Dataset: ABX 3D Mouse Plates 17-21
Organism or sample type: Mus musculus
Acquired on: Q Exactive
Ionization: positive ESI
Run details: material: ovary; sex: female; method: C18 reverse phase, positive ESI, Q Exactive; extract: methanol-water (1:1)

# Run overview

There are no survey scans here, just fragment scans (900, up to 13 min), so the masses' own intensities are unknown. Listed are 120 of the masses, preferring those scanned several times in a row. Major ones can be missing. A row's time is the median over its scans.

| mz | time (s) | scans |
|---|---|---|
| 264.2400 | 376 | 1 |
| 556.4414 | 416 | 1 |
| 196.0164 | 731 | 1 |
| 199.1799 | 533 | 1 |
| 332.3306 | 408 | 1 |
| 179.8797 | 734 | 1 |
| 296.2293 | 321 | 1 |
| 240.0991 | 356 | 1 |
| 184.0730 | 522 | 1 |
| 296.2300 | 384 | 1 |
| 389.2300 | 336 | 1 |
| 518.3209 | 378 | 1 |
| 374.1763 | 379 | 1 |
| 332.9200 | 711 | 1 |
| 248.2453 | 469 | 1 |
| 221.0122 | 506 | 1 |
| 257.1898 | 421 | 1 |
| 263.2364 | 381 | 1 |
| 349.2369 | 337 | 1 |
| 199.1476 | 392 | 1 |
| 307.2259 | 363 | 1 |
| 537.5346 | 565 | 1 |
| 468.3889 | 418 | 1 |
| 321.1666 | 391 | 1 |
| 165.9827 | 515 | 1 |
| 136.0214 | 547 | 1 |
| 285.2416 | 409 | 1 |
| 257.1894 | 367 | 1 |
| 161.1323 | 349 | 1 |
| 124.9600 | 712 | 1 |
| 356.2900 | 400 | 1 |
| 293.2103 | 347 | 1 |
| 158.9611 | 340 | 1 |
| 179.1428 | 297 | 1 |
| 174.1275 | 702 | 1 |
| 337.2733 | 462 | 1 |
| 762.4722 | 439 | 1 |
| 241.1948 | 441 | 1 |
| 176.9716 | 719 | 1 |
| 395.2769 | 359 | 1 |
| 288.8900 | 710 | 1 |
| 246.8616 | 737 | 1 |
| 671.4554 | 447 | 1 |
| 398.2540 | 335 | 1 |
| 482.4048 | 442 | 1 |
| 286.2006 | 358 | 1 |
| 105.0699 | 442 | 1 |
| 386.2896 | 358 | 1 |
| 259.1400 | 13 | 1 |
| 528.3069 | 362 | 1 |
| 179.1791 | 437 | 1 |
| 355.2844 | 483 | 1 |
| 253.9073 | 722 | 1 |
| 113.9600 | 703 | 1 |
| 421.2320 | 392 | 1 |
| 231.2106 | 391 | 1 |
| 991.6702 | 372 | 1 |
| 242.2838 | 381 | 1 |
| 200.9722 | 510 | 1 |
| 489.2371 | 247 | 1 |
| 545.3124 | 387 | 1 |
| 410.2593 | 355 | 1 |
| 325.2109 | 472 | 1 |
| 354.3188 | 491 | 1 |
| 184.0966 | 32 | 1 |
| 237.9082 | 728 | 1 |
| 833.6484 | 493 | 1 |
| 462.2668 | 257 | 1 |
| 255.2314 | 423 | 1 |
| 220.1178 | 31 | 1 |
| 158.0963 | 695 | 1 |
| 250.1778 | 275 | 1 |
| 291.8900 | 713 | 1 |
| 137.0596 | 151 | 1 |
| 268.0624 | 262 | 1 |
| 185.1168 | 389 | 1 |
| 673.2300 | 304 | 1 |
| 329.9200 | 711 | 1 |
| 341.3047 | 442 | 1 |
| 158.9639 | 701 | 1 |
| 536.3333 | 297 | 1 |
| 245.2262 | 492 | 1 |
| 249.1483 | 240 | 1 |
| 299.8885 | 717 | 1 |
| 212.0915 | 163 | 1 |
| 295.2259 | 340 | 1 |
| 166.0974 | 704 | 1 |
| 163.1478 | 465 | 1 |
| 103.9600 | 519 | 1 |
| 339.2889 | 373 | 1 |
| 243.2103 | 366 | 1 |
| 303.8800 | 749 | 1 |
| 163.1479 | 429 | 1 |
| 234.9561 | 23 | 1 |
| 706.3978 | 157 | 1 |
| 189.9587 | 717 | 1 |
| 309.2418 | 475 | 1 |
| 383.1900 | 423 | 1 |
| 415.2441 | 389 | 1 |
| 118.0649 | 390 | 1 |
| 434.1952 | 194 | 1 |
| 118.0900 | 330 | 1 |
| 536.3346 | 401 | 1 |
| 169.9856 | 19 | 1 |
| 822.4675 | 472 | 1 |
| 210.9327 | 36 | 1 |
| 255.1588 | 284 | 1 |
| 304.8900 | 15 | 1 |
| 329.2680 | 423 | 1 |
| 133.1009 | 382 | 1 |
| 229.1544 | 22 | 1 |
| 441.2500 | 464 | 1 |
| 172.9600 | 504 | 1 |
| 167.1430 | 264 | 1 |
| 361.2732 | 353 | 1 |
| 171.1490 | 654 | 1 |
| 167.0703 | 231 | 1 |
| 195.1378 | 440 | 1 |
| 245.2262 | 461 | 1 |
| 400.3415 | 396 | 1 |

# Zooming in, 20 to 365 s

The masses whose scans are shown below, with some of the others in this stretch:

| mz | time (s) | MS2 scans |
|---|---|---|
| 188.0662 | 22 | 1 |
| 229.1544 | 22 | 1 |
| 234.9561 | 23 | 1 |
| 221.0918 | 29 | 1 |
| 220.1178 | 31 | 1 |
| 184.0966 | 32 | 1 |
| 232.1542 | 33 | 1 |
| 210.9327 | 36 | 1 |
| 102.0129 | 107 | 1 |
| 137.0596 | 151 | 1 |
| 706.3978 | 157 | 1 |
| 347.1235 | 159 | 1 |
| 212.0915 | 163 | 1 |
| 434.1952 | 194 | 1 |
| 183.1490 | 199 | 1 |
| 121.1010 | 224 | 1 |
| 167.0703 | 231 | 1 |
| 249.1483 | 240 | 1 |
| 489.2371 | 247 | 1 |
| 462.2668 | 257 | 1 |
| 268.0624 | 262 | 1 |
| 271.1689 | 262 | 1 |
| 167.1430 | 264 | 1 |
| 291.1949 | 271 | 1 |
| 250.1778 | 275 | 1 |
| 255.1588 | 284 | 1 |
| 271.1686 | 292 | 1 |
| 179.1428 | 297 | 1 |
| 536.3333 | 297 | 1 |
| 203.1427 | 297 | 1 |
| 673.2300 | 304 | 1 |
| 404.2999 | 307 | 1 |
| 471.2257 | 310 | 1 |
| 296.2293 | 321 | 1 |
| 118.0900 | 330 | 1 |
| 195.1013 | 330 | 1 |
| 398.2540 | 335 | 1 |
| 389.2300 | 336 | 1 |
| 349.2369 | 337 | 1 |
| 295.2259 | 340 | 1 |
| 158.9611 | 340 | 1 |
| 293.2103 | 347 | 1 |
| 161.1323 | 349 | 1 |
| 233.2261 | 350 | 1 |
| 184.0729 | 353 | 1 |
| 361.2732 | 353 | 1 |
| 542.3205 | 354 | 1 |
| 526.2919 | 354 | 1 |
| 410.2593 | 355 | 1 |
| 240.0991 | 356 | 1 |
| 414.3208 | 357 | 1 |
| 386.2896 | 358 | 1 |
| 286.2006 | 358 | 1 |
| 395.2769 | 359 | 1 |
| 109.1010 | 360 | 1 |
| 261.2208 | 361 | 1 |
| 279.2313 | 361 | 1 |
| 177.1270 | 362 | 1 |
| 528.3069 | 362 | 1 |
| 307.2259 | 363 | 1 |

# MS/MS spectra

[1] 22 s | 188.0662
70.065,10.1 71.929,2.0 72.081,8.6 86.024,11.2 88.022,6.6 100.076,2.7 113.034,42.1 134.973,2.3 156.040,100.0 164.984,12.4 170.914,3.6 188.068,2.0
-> Ion C6H10N3O4+, likely [M+H]+ of C6H9N3O4; structure open.
Fragment ions: 70.065 C4H8N+ | 72.081 C4H10N+ | 86.024 C3H4NO2+ | 113.034 C4H5N2O2+ loss of C2H5NO2 | 156.040 C5H6N3O3+ loss of CH4O | 188.068 C6H10N3O4+ (precursor)
Structure candidates for C6H9N3O4 [M+H]+, most likely first: COCCn1c(=O)[nH]c(=O)[nH]c1=O (in silico) 0.17 | other 0.83

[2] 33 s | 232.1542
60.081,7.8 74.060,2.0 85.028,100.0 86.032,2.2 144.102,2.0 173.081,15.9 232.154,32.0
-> Lipid CAR 4:0 (C11H21NO4, [M+H]+), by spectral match. Compound class: acylcarnitine.
Fragment ions: 60.081 C3H10N+ | 85.028 C4H5O2+ | 144.102 C7H14NO2+ loss of C4H8O2 | 173.081 C8H13O4+ loss of C3H9N | 232.154 C11H22NO4+ (precursor)

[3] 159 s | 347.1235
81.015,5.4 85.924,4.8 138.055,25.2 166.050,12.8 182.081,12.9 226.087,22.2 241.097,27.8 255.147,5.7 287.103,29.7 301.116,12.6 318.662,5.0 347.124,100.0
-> Ion C17H19N2O6+, likely [M+H]+ of C17H18N2O6; structure open.
Fragment ions: 138.055 C7H8NO2+ | 166.050 C8H8NO3+ | 182.081 C9H12NO3+ | 226.087 C14H12NO2+ | 241.097 C14H13N2O2+ | 287.103 C15H15N2O4+ loss of C2H4O2 | 347.124 C17H19N2O6+ (precursor)

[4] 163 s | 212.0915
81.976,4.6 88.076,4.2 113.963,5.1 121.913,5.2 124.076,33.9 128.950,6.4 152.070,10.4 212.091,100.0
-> The ion is C10H14NO4+.
Fragment ions: 88.076 C4H10NO+ | 124.076 C7H10NO+ loss of C3H4O3 | 152.070 C8H10NO2+ loss of C2H4O2 | 212.091 C10H14NO4+ (precursor)

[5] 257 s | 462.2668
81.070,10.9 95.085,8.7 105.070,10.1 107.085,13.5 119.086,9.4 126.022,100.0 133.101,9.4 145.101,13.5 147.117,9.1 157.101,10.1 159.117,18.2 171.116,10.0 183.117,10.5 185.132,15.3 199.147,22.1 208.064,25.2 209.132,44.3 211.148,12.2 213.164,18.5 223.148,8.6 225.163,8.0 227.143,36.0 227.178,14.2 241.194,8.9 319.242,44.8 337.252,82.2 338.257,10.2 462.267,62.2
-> Tentative composition C26H40NO4S+.
Fragment ions: 81.070 C6H9+ | 95.085 C7H11+ | 105.070 C8H9+ | 107.085 C8H11+ | 119.086 C9H11+ | 126.022 C2H8NO3S+ | 133.101 C10H13+ | 145.101 C11H13+ | 147.117 C11H15+ | 157.101 C12H13+ | 159.117 C12H15+ | 171.116 C13H15+ | 183.117 C14H15+ | 185.132 C14H17+ | 199.147 C15H19+ | 208.064 C7H14NO4S+ | 209.132 C16H17+ | 211.148 C16H19+ | 213.164 C16H21+ | 223.148 C17H19+ | 225.163 C17H21+ | 227.143 C16H19O+ | 241.194 C18H25+ | 319.242 C24H31+ | 337.252 C24H33O+ | 462.267 C26H40NO4S+ (precursor)

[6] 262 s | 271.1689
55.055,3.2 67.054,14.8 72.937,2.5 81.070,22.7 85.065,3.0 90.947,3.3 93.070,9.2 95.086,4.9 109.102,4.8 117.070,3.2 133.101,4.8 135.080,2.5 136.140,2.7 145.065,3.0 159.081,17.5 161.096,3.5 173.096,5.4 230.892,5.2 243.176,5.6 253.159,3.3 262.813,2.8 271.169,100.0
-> The ion is C18H23O2+.
Fragment ions: 55.055 C4H7+ | 67.054 C5H7+ | 81.070 C6H9+ | 85.065 C5H9O+ | 93.070 C7H9+ | 95.086 C7H11+ | 109.102 C8H13+ | 117.070 C9H9+ | 133.101 C10H13+ | 135.080 C9H11O+ | 145.065 C10H9O+ | 159.081 C11H11O+ | 161.096 C11H13O+ | 173.096 C12H13O+ loss of C6H10O | 253.159 C18H21O+ loss of H2O | 271.169 C18H23O2+ (precursor)

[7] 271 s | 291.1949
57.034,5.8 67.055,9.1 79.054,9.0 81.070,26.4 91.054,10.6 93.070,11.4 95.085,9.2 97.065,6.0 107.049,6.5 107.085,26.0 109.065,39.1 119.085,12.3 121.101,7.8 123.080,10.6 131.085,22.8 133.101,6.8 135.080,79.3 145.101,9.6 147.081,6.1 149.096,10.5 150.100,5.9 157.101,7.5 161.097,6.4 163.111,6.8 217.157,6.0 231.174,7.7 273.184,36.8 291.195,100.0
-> The ion is C18H27O3+.
Fragment ions: 57.034 C3H5O+ | 67.055 C5H7+ | 79.054 C6H7+ | 81.070 C6H9+ | 91.054 C7H7+ | 93.070 C7H9+ | 95.085 C7H11+ | 97.065 C6H9O+ | 107.049 C7H7O+ | 107.085 C8H11+ | 109.065 C7H9O+ | 119.085 C9H11+ | 121.101 C9H13+ | 123.080 C8H11O+ | 131.085 C10H11+ | 133.101 C10H13+ | 135.080 C9H11O+ | 145.101 C11H13+ | 147.081 C10H11O+ | 149.096 C10H13O+ | 157.101 C12H13+ | 161.097 C11H13O+ | 163.111 C11H15O+ | 217.157 C15H21O+ loss of C3H6O2 | 231.174 C16H23O+ loss of C2H4O2 | 273.184 C18H25O2+ loss of H2O | 291.195 C18H27O3+ (precursor)

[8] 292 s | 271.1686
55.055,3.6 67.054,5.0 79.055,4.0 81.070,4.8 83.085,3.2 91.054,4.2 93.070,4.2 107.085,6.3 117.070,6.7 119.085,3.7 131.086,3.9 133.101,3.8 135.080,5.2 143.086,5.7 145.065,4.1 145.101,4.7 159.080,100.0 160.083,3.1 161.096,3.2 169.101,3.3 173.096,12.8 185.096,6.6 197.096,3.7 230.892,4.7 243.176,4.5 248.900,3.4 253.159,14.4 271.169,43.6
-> The ion is C18H23O2+.
Fragment ions: 67.054 C5H7+ | 79.055 C6H7+ | 81.070 C6H9+ | 91.054 C7H7+ | 93.070 C7H9+ | 107.085 C8H11+ | 117.070 C9H9+ | 135.080 C9H11O+ | 143.086 C11H11+ | 145.065 C10H9O+ | 145.101 C11H13+ | 159.080 C11H11O+ | 173.096 C12H13O+ loss of C6H10O | 185.096 C13H13O+ loss of C5H10O | 253.159 C18H21O+ loss of H2O | 271.169 C18H23O2+ (precursor)

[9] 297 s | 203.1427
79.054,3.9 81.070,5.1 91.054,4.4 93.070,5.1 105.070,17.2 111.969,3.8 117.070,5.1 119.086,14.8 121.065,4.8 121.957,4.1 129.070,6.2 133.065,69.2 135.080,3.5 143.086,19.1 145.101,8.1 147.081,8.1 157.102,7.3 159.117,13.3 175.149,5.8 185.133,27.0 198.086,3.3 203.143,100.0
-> The ion is C14H19O+.
Fragment ions: 79.054 C6H7+ | 81.070 C6H9+ | 91.054 C7H7+ | 93.070 C7H9+ | 105.070 C8H9+ loss of C6H10O | 117.070 C9H9+ loss of C5H10O | 119.086 C9H11+ loss of C5H8O | 121.065 C8H9O+ loss of C6H10 | 129.070 C10H9+ loss of C4H10O | 133.065 C9H9O+ loss of C5H10 | 135.080 C9H11O+ loss of C5H8 | 143.086 C11H11+ loss of C3H8O | 145.101 C11H13+ loss of C3H6O | 147.081 C10H11O+ loss of C4H8 | 157.102 C12H13+ loss of C2H6O | 159.117 C12H15+ loss of C2H4O | 175.149 C13H19+ loss of CO | 185.133 C14H17+ loss of H2O | 203.143 C14H19O+ (precursor)

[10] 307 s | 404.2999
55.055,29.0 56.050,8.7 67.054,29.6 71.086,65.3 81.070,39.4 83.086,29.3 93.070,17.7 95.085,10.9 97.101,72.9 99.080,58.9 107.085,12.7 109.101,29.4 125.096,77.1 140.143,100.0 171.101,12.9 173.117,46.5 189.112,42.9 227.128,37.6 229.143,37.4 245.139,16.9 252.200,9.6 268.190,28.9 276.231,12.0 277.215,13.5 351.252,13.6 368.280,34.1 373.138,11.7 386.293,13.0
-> Tentative composition C21H42NO6+.
Fragment ions: 55.055 C4H7+ | 56.050 C3H6N+ | 67.054 C5H7+ | 71.086 C5H11+ | 81.070 C6H9+ | 83.086 C6H11+ | 93.070 C7H9+ | 95.085 C7H11+ | 97.101 C7H13+ | 99.080 C6H11O+ | 107.085 C8H11+ | 109.101 C8H13+ | 125.096 C8H13O+ | 140.143 C9H18N+ | 171.101 C9H15O3+ | 173.117 C9H17O3+ | 189.112 C9H17O4+ | 229.143 C12H21O4+ | 245.139 C12H21O5+ | 276.231 C18H30NO+ | 277.215 C18H29O2+ | 351.252 C21H35O4+ loss of 2 H2O + NH3 | 368.280 C21H38NO4+ loss of 2 H2O

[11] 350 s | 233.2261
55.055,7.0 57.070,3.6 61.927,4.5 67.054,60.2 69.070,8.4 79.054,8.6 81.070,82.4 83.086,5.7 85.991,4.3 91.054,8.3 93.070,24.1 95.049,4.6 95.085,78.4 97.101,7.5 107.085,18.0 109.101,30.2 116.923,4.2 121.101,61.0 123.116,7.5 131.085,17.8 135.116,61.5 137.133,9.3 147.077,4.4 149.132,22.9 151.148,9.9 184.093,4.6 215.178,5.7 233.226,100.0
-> The ion is C17H29+.
Fragment ions: 55.055 C4H7+ | 57.070 C4H9+ | 67.054 C5H7+ | 69.070 C5H9+ | 79.054 C6H7+ | 81.070 C6H9+ | 83.086 C6H11+ | 91.054 C7H7+ | 93.070 C7H9+ | 95.085 C7H11+ | 97.101 C7H13+ | 107.085 C8H11+ | 109.101 C8H13+ | 121.101 C9H13+ | 123.116 C9H15+ | 135.116 C10H15+ loss of C7H14 | 137.133 C10H17+ loss of C7H12 | 149.132 C11H17+ loss of C6H12 | 151.148 C11H19+ loss of C6H10 | 233.226 C17H29+ (precursor)

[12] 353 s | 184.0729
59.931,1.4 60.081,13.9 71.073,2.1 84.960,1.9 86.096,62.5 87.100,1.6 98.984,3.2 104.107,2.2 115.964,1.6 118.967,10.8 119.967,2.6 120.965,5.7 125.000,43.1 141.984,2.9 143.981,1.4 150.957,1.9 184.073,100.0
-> The ion is C5H15NO4P+.
Fragment ions: 60.081 C3H10N+ | 86.096 C5H12N+ loss of H3PO4 | 98.984 H4O4P+ loss of C5H11N | 125.000 C2H6O4P+ loss of C3H9N | 184.073 C5H15NO4P+ (precursor)

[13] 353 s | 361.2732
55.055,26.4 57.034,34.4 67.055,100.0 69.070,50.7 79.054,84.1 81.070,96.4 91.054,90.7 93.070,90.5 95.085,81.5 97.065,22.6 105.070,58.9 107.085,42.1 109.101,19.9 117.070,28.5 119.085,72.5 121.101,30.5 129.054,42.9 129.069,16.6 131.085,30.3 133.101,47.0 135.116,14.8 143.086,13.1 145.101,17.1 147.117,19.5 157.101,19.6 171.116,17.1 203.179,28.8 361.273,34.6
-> The ion is C23H37O3+.
Fragment ions: 55.055 C4H7+ | 57.034 C3H5O+ | 67.055 C5H7+ | 69.070 C5H9+ | 79.054 C6H7+ | 81.070 C6H9+ | 91.054 C7H7+ | 93.070 C7H9+ | 95.085 C7H11+ | 97.065 C6H9O+ | 105.070 C8H9+ | 107.085 C8H11+ | 109.101 C8H13+ | 117.070 C9H9+ | 119.085 C9H11+ | 121.101 C9H13+ | 129.054 C6H9O3+ | 129.069 C10H9+ | 131.085 C10H11+ | 133.101 C10H13+ | 135.116 C10H15+ | 143.086 C11H11+ | 145.101 C11H13+ | 147.117 C11H15+ | 157.101 C12H13+ | 171.116 C13H15+ | 203.179 C15H23+ | 361.273 C23H37O3+ (precursor)

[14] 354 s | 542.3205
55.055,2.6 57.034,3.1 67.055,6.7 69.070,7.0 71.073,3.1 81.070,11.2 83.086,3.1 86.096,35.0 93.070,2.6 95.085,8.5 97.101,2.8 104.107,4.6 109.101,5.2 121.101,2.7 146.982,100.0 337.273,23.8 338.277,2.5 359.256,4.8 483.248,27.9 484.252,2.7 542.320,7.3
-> Ion C26H50NNaO7P+, likely [M+Na]+ of C26H50NO7P; structure open. Class: Glycerophospholipids.
Fragment ions: 67.055 C5H7+ | 69.070 C5H9+ | 81.070 C6H9+ | 86.096 C5H12N+ | 95.085 C7H11+ | 104.107 C5H14NO+ | 109.101 C8H13+ | 146.982 C2H5NaO4P+ | 337.273 C21H37O3+ | 359.256 C21H36NaO3+ | 483.248 C23H41NaO7P+ loss of C3H9N | 542.320 C26H50NNaO7P+ (precursor)

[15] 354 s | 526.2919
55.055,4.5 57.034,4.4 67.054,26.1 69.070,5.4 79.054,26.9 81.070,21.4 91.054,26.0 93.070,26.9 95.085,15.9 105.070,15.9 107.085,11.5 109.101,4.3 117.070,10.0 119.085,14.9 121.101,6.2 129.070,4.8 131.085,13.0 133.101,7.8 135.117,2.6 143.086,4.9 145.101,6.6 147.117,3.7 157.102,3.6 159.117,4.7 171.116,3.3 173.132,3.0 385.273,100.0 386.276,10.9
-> Fragments are those of a lysophosphatidylethanolamine. Mass fits LPE 22:6, C27H44NO7P, as [M+H]+.
Fragment ions: 55.055 C4H7+ | 57.034 C3H5O+ | 67.054 C5H7+ | 69.070 C5H9+ | 79.054 C6H7+ | 81.070 C6H9+ | 91.054 C7H7+ | 93.070 C7H9+ | 95.085 C7H11+ | 105.070 C8H9+ | 107.085 C8H11+ | 109.101 C8H13+ | 117.070 C9H9+ | 119.085 C9H11+ | 121.101 C9H13+ | 129.070 C10H9+ | 131.085 C10H11+ | 133.101 C10H13+ | 143.086 C11H11+ | 145.101 C11H13+ | 159.117 C12H15+ | 385.273 C25H37O3+

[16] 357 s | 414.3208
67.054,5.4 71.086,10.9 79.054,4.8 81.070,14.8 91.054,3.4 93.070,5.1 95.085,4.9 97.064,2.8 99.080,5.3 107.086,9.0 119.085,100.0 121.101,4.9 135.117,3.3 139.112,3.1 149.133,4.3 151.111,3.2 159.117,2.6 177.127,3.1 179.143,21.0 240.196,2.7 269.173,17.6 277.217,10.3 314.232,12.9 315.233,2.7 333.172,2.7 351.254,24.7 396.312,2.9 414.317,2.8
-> The ion is C23H44NO5+.
Fragment ions: 67.054 C5H7+ | 71.086 C5H11+ | 79.054 C6H7+ | 81.070 C6H9+ | 93.070 C7H9+ | 95.085 C7H11+ | 99.080 C6H11O+ | 107.086 C8H11+ | 119.085 C9H11+ | 121.101 C9H13+ | 149.133 C11H17+ | 179.143 C12H19O+ | 314.232 C17H32NO4+ | 414.317 C23H44NO5+ (precursor)

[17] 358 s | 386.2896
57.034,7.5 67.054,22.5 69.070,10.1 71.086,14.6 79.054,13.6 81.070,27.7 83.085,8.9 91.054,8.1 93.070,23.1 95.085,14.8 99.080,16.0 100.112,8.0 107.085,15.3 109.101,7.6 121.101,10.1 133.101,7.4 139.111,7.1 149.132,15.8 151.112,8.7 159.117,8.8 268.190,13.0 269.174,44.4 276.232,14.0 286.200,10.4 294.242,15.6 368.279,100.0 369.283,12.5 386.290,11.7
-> Ion C21H40NO5+, likely [M+H]+ of C21H39NO5; structure open.
Fragment ions: 57.034 C3H5O+ | 67.054 C5H7+ | 69.070 C5H9+ | 71.086 C5H11+ | 79.054 C6H7+ | 81.070 C6H9+ | 83.085 C6H11+ | 91.054 C7H7+ | 93.070 C7H9+ | 95.085 C7H11+ | 99.080 C6H11O+ | 100.112 C6H14N+ | 107.085 C8H11+ | 109.101 C8H13+ | 121.101 C9H13+ | 133.101 C10H13+ | 139.111 C9H15O+ | 149.132 C11H17+ | 151.112 C10H15O+ | 159.117 C12H15+ | 268.190 C15H26NO3+ | 269.174 C15H25O4+ | 276.232 C18H30NO+ | 286.200 C15H28NO4+ | 294.242 C18H32NO2+ loss of C3H8O3 | 368.279 C21H38NO4+ loss of H2O | 386.290 C21H40NO5+ (precursor)

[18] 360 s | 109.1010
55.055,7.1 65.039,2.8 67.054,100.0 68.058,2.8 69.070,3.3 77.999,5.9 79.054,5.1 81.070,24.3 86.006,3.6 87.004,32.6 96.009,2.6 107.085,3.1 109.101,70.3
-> The ion is C8H13+.
Fragment ions: 55.055 C4H7+ loss of C4H6 | 67.054 C5H7+ loss of C3H6 | 79.054 C6H7+ loss of C2H6 | 81.070 C6H9+ loss of C2H4 | 109.101 C8H13+ (precursor)

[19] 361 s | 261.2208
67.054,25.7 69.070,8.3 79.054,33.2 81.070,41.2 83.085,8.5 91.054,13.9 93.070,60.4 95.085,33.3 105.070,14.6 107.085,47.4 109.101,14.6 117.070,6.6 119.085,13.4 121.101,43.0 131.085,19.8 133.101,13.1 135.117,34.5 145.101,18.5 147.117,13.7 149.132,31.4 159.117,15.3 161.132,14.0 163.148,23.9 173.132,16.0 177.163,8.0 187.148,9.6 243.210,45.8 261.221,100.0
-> The ion is C18H29O+.
Fragment ions: 67.054 C5H7+ | 69.070 C5H9+ | 79.054 C6H7+ | 81.070 C6H9+ | 83.085 C6H11+ | 91.054 C7H7+ | 93.070 C7H9+ | 95.085 C7H11+ | 105.070 C8H9+ | 107.085 C8H11+ | 109.101 C8H13+ | 117.070 C9H9+ | 119.085 C9H11+ | 121.101 C9H13+ | 131.085 C10H11+ | 133.101 C10H13+ | 135.117 C10H15+ | 145.101 C11H13+ | 147.117 C11H15+ | 149.132 C11H17+ | 159.117 C12H15+ | 161.132 C12H17+ | 163.148 C12H19+ loss of C6H10O | 173.132 C13H17+ loss of C5H12O | 177.163 C13H21+ loss of C5H8O | 187.148 C14H19+ loss of C4H10O | 243.210 C18H27+ loss of H2O | 261.221 C18H29O+ (precursor)

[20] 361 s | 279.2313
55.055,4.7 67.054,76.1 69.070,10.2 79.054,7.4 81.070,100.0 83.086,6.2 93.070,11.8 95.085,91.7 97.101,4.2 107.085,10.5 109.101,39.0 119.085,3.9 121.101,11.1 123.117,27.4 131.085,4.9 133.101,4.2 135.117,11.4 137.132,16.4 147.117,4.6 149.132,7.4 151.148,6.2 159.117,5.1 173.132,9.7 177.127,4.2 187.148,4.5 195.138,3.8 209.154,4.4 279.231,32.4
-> The ion is C18H31O2+. Class: Fatty Acyls.
Fragment ions: 55.055 C4H7+ | 67.054 C5H7+ | 69.070 C5H9+ | 79.054 C6H7+ | 81.070 C6H9+ | 83.086 C6H11+ | 93.070 C7H9+ | 95.085 C7H11+ | 97.101 C7H13+ | 107.085 C8H11+ | 109.101 C8H13+ | 121.101 C9H13+ | 123.117 C9H15+ | 131.085 C10H11+ | 133.101 C10H13+ | 135.117 C10H15+ | 137.132 C10H17+ | 147.117 C11H15+ | 149.132 C11H17+ | 151.148 C11H19+ | 177.127 C12H17O+ | 209.154 C13H21O2+ loss of C5H10 | 279.231 C18H31O2+ (precursor)

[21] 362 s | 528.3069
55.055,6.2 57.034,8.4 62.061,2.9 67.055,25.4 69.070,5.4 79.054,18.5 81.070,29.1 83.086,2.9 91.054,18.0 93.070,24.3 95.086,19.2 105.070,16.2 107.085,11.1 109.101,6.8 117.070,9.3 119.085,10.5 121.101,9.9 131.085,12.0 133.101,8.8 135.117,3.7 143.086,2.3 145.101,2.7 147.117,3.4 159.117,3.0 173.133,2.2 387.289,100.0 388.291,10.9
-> Fragments are those of a lysophosphatidylethanolamine. Mass fits LPE 22:5, C27H46NO7P, as [M+H]+.
Fragment ions: 55.055 C4H7+ | 57.034 C3H5O+ | 67.055 C5H7+ | 69.070 C5H9+ | 79.054 C6H7+ | 81.070 C6H9+ | 91.054 C7H7+ | 93.070 C7H9+ | 95.086 C7H11+ | 105.070 C8H9+ | 107.085 C8H11+ | 109.101 C8H13+ | 117.070 C9H9+ | 119.085 C9H11+ | 121.101 C9H13+ | 131.085 C10H11+ | 133.101 C10H13+ | 387.289 C25H39O3+

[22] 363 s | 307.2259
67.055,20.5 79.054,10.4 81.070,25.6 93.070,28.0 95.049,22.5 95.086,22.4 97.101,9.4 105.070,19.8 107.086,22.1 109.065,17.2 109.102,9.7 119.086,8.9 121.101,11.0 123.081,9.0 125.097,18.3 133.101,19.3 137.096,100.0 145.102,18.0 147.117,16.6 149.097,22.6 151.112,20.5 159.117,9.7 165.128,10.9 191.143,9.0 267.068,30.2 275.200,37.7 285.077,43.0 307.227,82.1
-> The ion is C19H31O3+.
Fragment ions: 67.055 C5H7+ | 79.054 C6H7+ | 81.070 C6H9+ | 93.070 C7H9+ | 95.049 C6H7O+ | 95.086 C7H11+ | 97.101 C7H13+ | 105.070 C8H9+ | 107.086 C8H11+ | 109.065 C7H9O+ | 109.102 C8H13+ | 119.086 C9H11+ | 121.101 C9H13+ | 123.081 C8H11O+ | 125.097 C8H13O+ | 133.101 C10H13+ | 137.096 C9H13O+ | 145.102 C11H13+ | 147.117 C11H15+ | 149.097 C10H13O+ | 151.112 C10H15O+ | 159.117 C12H15+ | 165.128 C11H17O+ | 191.143 C13H19O+ | 275.200 C18H27O2+ loss of CH4O | 307.227 C19H31O3+ (precursor)

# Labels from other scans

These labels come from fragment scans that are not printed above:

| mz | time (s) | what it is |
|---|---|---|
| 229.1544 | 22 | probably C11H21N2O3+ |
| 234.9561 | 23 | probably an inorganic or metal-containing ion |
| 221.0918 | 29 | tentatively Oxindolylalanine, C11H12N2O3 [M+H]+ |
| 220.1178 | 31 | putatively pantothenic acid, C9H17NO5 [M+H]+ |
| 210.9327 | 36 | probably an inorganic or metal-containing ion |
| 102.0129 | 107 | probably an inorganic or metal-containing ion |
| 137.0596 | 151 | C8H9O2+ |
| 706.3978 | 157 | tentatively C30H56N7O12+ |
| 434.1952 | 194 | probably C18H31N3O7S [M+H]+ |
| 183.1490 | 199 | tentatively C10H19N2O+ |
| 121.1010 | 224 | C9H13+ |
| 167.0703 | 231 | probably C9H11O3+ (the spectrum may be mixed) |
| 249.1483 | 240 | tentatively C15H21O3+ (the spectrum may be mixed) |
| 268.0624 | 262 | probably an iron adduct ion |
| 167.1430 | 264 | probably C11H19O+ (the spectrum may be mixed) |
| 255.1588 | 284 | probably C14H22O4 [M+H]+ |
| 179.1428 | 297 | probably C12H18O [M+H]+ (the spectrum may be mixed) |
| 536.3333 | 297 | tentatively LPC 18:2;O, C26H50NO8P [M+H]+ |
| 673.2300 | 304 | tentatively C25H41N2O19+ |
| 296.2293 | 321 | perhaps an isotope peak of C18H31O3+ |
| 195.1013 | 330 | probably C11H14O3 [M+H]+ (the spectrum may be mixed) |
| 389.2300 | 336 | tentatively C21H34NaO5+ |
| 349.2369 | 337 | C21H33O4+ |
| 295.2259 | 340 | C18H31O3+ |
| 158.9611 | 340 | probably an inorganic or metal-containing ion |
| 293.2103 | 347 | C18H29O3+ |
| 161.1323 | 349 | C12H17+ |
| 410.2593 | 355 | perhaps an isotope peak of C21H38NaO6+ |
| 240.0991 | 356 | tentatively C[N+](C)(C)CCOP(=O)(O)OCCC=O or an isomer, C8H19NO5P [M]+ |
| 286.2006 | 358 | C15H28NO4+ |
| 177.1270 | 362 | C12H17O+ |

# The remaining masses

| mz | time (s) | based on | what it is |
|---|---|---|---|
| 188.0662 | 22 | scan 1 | probably C6H9N3O4 [M+H]+ |
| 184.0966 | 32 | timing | probably [M+H-2H2O]+ of the molecule that gives 220.1178 (putatively pantothenic acid) |
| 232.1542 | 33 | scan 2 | putatively CAR 4:0, C11H21NO4 [M+H]+ |
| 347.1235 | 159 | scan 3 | probably C17H18N2O6 [M+H]+ |
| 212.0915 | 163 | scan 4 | C10H14NO4+ |
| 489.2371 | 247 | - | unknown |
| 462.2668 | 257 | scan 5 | tentatively C26H40NO4S+ |
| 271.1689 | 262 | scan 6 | C18H23O2+ |
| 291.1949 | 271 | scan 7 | C18H27O3+ |
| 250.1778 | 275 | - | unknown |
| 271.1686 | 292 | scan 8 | C18H23O2+ |
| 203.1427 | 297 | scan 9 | C14H19O+ |
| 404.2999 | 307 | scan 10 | tentatively C21H42NO6+ |
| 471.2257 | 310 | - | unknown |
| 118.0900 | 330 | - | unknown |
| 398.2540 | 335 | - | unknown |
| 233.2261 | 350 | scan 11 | C17H29+ |
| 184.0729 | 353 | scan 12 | C5H15NO4P+ |
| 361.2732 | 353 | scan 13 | C23H37O3+ |
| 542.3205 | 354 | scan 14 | probably C26H50NO7P [M+Na]+ |
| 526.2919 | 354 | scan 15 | LPE 22:6, C27H44NO7P [M+H]+ |
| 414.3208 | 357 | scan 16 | C23H44NO5+ |
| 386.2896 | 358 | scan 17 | probably C21H39NO5 [M+H]+ |
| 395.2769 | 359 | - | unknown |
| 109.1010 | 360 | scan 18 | C8H13+ |
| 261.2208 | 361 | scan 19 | C18H29O+ |
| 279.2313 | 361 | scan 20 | C18H31O2+ |
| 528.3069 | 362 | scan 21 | LPE 22:5, C27H46NO7P [M+H]+ |
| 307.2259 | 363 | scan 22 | C19H31O3+ |

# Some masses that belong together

- At 31 s, 2 masses probably come from one molecule, putatively pantothenic acid (C9H17NO5): 220.1178 [M+H]+ and 184.0966 [M+H-2H2O]+.